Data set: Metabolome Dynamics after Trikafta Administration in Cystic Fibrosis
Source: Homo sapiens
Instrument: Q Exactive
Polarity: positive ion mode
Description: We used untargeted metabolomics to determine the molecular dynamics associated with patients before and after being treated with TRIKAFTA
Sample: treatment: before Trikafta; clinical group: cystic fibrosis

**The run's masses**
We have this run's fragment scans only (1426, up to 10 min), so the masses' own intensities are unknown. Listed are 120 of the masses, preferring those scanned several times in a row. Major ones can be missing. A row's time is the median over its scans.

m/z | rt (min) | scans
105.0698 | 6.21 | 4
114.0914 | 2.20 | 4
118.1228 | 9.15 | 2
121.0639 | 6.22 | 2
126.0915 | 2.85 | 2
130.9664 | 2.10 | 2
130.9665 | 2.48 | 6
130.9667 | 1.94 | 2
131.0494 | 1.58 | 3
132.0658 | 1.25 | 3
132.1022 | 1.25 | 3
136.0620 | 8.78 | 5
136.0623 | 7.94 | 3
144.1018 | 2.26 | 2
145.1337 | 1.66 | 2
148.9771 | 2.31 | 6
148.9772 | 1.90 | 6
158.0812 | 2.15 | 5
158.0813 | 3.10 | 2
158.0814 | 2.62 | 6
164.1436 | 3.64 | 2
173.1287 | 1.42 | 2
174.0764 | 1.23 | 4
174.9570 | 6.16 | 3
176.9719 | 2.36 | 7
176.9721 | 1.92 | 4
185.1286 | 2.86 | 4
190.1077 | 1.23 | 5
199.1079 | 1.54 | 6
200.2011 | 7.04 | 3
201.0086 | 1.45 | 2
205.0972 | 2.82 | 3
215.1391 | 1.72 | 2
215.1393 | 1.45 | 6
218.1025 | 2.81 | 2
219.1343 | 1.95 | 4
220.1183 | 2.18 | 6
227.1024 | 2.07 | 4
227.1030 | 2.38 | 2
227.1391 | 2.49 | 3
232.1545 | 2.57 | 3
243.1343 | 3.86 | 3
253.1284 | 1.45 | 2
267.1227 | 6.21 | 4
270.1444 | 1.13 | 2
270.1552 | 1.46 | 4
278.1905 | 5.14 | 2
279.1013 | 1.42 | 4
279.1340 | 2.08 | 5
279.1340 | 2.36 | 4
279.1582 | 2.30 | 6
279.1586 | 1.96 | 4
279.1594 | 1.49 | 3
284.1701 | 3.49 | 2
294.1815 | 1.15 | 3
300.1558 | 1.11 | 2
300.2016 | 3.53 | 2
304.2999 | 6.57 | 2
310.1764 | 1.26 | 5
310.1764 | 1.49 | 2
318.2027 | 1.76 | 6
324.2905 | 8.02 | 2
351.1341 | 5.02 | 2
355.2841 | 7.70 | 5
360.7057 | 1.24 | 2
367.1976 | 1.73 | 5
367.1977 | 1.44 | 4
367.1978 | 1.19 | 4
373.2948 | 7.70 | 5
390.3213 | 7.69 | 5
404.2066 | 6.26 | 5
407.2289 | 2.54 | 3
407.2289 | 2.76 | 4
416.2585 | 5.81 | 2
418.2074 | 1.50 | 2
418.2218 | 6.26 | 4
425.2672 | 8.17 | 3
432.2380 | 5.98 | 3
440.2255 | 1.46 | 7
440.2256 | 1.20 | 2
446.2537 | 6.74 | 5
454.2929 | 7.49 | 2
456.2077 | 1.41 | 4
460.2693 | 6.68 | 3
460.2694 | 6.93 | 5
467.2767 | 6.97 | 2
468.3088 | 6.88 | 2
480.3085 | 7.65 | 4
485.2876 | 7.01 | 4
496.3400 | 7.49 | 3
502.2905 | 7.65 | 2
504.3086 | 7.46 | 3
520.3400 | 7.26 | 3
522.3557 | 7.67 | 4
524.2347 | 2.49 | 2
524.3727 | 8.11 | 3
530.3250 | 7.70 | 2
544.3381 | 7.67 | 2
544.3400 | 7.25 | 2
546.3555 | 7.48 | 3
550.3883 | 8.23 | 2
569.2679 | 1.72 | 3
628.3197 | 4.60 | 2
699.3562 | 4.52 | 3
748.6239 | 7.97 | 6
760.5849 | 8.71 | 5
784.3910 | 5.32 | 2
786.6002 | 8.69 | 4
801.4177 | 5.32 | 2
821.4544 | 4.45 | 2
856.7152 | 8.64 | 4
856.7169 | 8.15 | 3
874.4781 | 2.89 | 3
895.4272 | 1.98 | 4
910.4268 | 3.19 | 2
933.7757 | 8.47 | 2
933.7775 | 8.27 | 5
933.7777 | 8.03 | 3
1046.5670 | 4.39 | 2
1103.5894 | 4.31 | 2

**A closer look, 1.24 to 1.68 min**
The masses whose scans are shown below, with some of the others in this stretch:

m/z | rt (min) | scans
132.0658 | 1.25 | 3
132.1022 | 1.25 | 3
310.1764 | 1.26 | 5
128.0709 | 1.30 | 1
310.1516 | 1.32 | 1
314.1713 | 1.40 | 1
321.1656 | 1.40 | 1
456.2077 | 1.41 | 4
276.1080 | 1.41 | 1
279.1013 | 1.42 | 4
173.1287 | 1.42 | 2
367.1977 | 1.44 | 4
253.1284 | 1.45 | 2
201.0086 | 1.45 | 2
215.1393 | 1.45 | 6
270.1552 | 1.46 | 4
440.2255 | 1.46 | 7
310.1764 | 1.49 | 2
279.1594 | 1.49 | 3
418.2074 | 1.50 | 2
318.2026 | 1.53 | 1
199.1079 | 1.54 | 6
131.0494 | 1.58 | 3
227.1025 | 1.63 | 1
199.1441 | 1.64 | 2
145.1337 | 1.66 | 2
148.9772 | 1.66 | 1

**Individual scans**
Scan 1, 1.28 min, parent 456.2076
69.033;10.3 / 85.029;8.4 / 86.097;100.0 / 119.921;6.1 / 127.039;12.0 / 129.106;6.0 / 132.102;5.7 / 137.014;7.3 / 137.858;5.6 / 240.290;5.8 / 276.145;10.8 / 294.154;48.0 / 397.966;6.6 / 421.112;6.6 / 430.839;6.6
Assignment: C18H34NO12+; most likely C18H33NO12 as [M+H]+. No structure assigned. Confidence 0.93.
Structure candidates for C18H33NO12 [M+H]+, most likely first: CC(C)CC(N)C(=O)OC1C(OC2(CO)OC(CO)C(O)C2O)OC(CO)C(O)C1O (in silico), p=0.12; CCC(C)C(N)C(=O)OCC1OC(OC2(CO)OC(CO)C(O)C2O)C(O)C(O)C1O, p=0.04; CC(C)CC(N)C(=O)OCC1OC(OC2(CO)OC(CO)C(O)C2O)C(O)C(O)C1O, p=0.03; CCC(C)C(N)C(=O)OC1C(OC2(CO)OC(CO)C(O)C2O)OC(CO)C(O)C1O (in silico), p=0.03; something else, p=0.78
Peaks: 69.033 = C4H5O+; 85.029 = C4H5O2+; 86.097 = C5H12N+; 127.039 = C6H7O3+; 132.102 = C6H14NO2+; 276.145 = C12H22NO6+; 294.154 = C12H24NO7+

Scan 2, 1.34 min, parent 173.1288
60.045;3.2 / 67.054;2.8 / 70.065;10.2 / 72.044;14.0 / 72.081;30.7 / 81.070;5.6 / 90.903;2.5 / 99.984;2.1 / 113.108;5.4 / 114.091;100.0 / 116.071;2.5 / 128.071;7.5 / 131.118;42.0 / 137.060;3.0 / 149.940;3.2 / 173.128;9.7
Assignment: Neutral formula C8H16N2O2 ([M+H]+); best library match N-(4-acetamidobutyl)acetamide, SMILES C(CCCNC(C)=O)NC(C)=O.
Peaks: 60.045 = C2H6NO+; 70.065 = C4H8N+; 72.044 = C3H6NO+; 72.081 = C4H10N+; 113.108 = C6H13N2+; 114.091 = C6H12NO+ (*CCCCNC(C)=O); 116.071 = C5H10NO2+; 131.118 = C6H15N2O+; 173.128 = C8H17N2O2+ precursor

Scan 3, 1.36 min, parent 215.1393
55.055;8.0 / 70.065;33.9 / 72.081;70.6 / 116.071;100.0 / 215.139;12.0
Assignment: [M+H]+ of C10H18N2O3; probably Valylproline, CC(C)C(N)C(=O)N1CCCC1C(=O)O or a near isomer. Confidence 0.77.
Peaks: 55.055 = C4H7+; 70.065 = C4H8N+; 72.081 = C4H10N+; 116.071 = C5H10NO2+; 215.139 = C10H19N2O3+ precursor

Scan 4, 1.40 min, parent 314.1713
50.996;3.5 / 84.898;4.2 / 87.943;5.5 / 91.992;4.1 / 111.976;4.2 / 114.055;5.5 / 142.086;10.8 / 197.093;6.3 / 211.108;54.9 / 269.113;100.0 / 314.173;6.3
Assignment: Ion formula C14H24N3O5+; adduct and structure open. Confidence 0.95.
Peaks: 114.055 = C5H8NO2+; 142.086 = C7H12NO2+; 197.093 = C9H13N2O3+; 211.108 = C10H15N2O3+; 269.113 = C12H17N2O5+; 314.173 = C14H24N3O5+ precursor

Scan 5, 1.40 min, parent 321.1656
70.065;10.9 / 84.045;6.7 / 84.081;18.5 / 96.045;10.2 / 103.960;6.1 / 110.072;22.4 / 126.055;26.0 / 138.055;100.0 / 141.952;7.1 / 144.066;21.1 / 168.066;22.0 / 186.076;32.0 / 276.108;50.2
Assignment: Ion formula C13H25N2O7+; adduct and structure open. Confidence 1.00.
Peaks: 70.065 = C4H8N+; 84.045 = C4H6NO+; 84.081 = C5H10N+; 96.045 = C5H6NO+; 126.055 = C6H8NO2+; 138.055 = C7H8NO2+; 144.066 = C6H10NO3+; 168.066 = C8H10NO3+; 186.076 = C8H12NO4+; 276.108 = C11H18NO7+

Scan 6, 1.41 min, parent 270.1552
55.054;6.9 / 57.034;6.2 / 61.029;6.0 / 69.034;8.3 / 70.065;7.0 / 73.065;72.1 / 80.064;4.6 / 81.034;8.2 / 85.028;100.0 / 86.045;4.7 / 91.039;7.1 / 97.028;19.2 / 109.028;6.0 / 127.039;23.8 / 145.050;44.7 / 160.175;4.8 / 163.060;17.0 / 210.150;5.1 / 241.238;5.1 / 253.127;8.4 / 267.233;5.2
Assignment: C10H24NO7+; most likely C10H20O7 as [M+NH4]+. No structure assigned. Confidence 0.98.
Structure candidates for C10H20O7 [M+NH4]+, most likely first: 2,3-Butanediol glucoside, CC(O)C(C)OC1OC(CO)C(O)C(O)C1O, p=0.08; 2-(3-hydroxybutoxy)-6-(hydroxymethyl)oxane-3,4,5-triol, CC(O)CCOC1OC(CO)C(O)C(O)C1O, p=0.05; something else, p=0.87
Peaks: 55.054 = C4H7+; 57.034 = C3H5O+; 61.029 = C2H5O2+; 69.034 = C4H5O+; 73.065 = C4H9O+; 81.034 = C5H5O+; 85.028 = C4H5O2+; 91.039 = C3H7O3+; 97.028 = C5H5O2+; 109.028 = C6H5O2+; 127.039 = C6H7O3+; 145.050 = C6H9O4+

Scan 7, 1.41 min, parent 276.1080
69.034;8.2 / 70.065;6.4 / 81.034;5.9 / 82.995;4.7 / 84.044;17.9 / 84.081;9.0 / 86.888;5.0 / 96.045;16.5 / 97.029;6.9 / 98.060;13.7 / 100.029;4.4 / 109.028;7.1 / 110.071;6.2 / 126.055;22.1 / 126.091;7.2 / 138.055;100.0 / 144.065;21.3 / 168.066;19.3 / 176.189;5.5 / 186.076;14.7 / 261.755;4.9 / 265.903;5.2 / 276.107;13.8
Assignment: Ion formula C11H18NO7+; adduct and structure open. Confidence 1.00. Likely class: Organooxygen compounds.
Peaks: 69.034 = C4H5O+; 70.065 = C4H8N+; 81.034 = C5H5O+; 84.044 = C4H6NO+; 84.081 = C5H10N+; 96.045 = C5H6NO+; 97.029 = C5H5O2+; 98.060 = C5H8NO+; 109.028 = C6H5O2+; 126.055 = C6H8NO2+; 126.091 = C7H12NO+; 138.055 = C7H8NO2+; 144.065 = C6H10NO3+; 168.066 = C8H10NO3+; 186.076 = C8H12NO4+; 276.107 = C11H18NO7+ precursor

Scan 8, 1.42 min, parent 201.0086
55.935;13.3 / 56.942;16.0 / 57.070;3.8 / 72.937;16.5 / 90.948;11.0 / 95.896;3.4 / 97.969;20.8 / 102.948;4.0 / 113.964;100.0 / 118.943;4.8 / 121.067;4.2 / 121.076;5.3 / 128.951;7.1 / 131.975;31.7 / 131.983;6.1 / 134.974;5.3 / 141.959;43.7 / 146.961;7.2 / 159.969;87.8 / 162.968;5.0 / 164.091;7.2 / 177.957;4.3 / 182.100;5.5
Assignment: Likely inorganic or metal-containing ion. Confidence 0.80.

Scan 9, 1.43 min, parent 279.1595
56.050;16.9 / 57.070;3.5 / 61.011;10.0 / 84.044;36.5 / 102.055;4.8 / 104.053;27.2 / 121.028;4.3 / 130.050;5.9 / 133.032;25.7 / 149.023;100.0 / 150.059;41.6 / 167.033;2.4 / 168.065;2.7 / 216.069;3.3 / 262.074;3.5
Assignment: [M+H]+ of C16H22O4; probably Dibutyl phthalate, CCCCOC(=O)c1ccccc1C(=O)OCCCC or a near isomer. Much of the strong signal is not assigned to this ion.

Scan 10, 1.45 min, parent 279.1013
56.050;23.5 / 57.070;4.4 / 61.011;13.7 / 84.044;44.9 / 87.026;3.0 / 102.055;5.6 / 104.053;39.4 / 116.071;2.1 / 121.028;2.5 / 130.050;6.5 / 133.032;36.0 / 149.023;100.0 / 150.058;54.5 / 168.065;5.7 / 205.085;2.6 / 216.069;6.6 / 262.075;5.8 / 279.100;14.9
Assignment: Tentative: gamma-Glutamylmethionine (C10H18N2O5S, [M+H]+), CSCCC(NC(=O)CCC(N)C(=O)O)C(=O)O, or a close isomer.
Peaks: 56.050 = C3H6N+; 61.011 = C2H5S+; 84.044 = C4H6NO+; 87.026 = C4H7S+; 102.055 = C4H8NO2+; 104.053 = C4H10NS+; 130.050 = C5H8NO3+; 133.032 = C5H9O2S+; 149.023 = C8H5O3+; 150.058 = C5H12NO2S+; 168.065 = C8H10NO3+; 279.100 = C10H19N2O5S+ precursor

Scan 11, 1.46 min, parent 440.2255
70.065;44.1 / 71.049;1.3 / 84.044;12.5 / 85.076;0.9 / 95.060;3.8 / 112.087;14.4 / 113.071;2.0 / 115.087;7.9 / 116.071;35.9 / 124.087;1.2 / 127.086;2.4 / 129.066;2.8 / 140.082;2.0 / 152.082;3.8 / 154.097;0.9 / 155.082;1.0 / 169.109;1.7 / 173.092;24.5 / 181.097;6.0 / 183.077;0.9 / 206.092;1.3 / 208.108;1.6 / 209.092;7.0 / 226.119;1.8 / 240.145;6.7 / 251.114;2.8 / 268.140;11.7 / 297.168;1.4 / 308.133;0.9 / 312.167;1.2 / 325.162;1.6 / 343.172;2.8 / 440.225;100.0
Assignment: C18H30N7O6+; most likely C18H29N7O6 as [M+H]+. No structure assigned. Confidence 0.99.
Structure candidates for C18H29N7O6 [M+H]+, most likely first: N=C(N)NCCCC(NC(=O)C1CCC(=O)N1)C(=O)NCC(=O)N1CCCC1C(=O)O (in silico), p=0.21; something else, p=0.79
Peaks: 70.065 = C4H8N+; 84.044 = C4H6NO+; 95.060 = C5H7N2+; 112.087 = C5H10N3+; 113.071 = C5H9N2O+; 115.087 = C5H11N2O+; 116.071 = C5H10NO2+; 127.086 = C6H11N2O+; 129.066 = C5H9N2O2+; 140.082 = C6H10N3O+; 152.082 = C7H10N3O+; 173.092 = C7H13N2O3+; 181.097 = C9H13N2O2+; 209.092 = C10H13N2O3+; 226.119 = C10H16N3O3+; 251.114 = C11H15N4O3+; 268.140 = C11H18N5O3+; 343.172 = C13H23N6O5+; 440.225 = C18H30N7O6+ precursor

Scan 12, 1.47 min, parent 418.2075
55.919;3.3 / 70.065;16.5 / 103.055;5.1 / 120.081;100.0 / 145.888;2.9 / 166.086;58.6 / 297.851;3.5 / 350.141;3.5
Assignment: Formula candidates: C19H32NO9+ 0.81. Under C19H32NO9+: assigned product ions: 166.086 C9H12NO2+, 103.055 C8H7+. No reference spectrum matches.

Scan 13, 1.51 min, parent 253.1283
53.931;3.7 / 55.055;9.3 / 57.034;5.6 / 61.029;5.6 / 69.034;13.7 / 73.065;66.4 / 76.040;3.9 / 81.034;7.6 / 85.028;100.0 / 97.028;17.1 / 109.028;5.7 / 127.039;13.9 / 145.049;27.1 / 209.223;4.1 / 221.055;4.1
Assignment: Comes out with scan 6, and the two masses fit one molecule, C10H20O7, as [M+NH4]+ there and [M+H]+ here. That would make the ion C10H21O7+.
Peaks: 55.055 = C4H7+; 57.034 = C3H5O+; 61.029 = C2H5O2+; 69.034 = C4H5O+; 73.065 = C4H9O+; 81.034 = C5H5O+; 85.028 = C4H5O2+; 97.028 = C5H5O2+; 109.028 = C6H5O2+; 127.039 = C6H7O3+

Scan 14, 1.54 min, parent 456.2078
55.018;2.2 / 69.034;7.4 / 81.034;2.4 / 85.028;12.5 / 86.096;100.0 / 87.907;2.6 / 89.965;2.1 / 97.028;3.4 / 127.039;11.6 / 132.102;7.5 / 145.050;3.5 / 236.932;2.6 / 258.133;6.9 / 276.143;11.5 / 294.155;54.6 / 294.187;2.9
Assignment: Ion formula C18H34NO12+; adduct and structure open. Confidence 0.99.
Peaks: 69.034 = C4H5O+; 85.028 = C4H5O2+; 86.096 = C5H12N+; 127.039 = C6H7O3+; 132.102 = C6H14NO2+; 258.133 = C12H20NO5+; 276.143 = C12H22NO6+; 294.155 = C12H24NO7+

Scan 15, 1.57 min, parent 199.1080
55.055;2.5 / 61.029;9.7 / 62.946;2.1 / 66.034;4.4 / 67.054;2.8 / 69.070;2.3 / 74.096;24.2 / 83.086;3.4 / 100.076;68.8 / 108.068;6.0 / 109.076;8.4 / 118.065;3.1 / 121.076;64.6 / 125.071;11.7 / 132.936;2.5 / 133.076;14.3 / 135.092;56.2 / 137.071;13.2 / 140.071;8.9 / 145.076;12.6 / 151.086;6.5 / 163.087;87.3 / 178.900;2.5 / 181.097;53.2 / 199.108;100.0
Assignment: C9H15N2O3+; most likely C9H14N2O3 as [M+H]+. No structure assigned. Confidence 0.95.
Structure candidates for C9H14N2O3 [M+H]+, most likely first: 4-(6-methylpyrazin-2-yl)butane-1,2,3-triol, Cc1cncc(CC(O)C(O)CO)n1, p=0.16; 2-Methyl-3-(2',3',4'-trihydroxybutyl)pyrazine, Cc1nccnc1CC(O)C(O)CO, p=0.13; something else, p=0.71
Peaks: 61.029 = C2H5O2+; 66.034 = C4H4N+; 74.096 = C4H12N+; 100.076 = C5H10NO+; 109.076 = C6H9N2+; 121.076 = C7H9N2+; 125.071 = C6H9N2O+; 133.076 = C8H9N2+; 135.092 = C8H11N2+; 137.071 = C7H9N2O+; 140.071 = C7H10NO2+; 145.076 = C9H9N2+; 151.086 = C8H11N2O+; 163.087 = C9H11N2O+; 181.097 = C9H13N2O2+; 199.108 = C9H15N2O3+ precursor

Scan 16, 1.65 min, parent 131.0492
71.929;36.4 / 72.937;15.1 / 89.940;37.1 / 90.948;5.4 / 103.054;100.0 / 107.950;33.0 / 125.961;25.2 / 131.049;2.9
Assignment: Ion formula C9H7O+; adduct and structure open. Much of the strong signal is not assigned to this ion.

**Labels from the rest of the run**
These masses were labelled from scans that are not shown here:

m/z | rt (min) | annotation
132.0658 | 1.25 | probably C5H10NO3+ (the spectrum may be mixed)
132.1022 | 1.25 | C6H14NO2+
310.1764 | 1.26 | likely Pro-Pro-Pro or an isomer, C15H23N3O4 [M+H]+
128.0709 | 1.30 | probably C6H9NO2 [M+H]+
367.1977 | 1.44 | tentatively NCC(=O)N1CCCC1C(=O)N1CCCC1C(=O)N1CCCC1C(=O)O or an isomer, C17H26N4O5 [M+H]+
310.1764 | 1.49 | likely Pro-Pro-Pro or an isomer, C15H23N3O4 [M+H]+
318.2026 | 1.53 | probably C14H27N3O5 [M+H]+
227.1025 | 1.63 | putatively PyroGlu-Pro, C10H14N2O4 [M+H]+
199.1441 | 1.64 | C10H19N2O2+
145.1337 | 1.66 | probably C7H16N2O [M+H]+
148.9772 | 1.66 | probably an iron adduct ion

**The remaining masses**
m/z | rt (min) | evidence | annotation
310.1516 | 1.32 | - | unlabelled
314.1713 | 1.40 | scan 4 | C14H24N3O5+
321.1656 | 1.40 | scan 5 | C13H25N2O7+
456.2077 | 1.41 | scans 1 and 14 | probably C18H33NO12 [M+H]+
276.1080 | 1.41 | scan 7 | C11H18NO7+
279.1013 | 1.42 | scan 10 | tentatively gamma-Glutamylmethionine or an isomer, C10H18N2O5S [M+H]+
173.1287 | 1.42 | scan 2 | putatively N-(4-acetamidobutyl)acetamide, C8H16N2O2 [M+H]+
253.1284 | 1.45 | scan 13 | probably C10H20O7 [M+H]+
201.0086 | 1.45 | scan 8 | probably an inorganic or metal-containing ion
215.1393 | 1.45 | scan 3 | likely Valylproline or an isomer, C10H18N2O3 [M+H]+
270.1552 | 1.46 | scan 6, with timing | probably [M+NH4]+ of the molecule that gives 253.1284 (C10H20O7)
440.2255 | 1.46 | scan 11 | probably C18H29N7O6 [M+H]+
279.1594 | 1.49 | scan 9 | likely Dibutyl phthalate or an isomer, C16H22O4 [M+H]+ (the spectrum may be mixed), usually a lab contaminant
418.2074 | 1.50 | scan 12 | unlabelled
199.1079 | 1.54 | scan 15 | probably C9H14N2O3 [M+H]+
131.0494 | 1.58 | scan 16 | probably C9H7O+ (the spectrum may be mixed)

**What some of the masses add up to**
- At 1.45 min, 2 masses probably come from one molecule, C10H20O7: 253.1284 [M+H]+ and 270.1552 [M+NH4]+.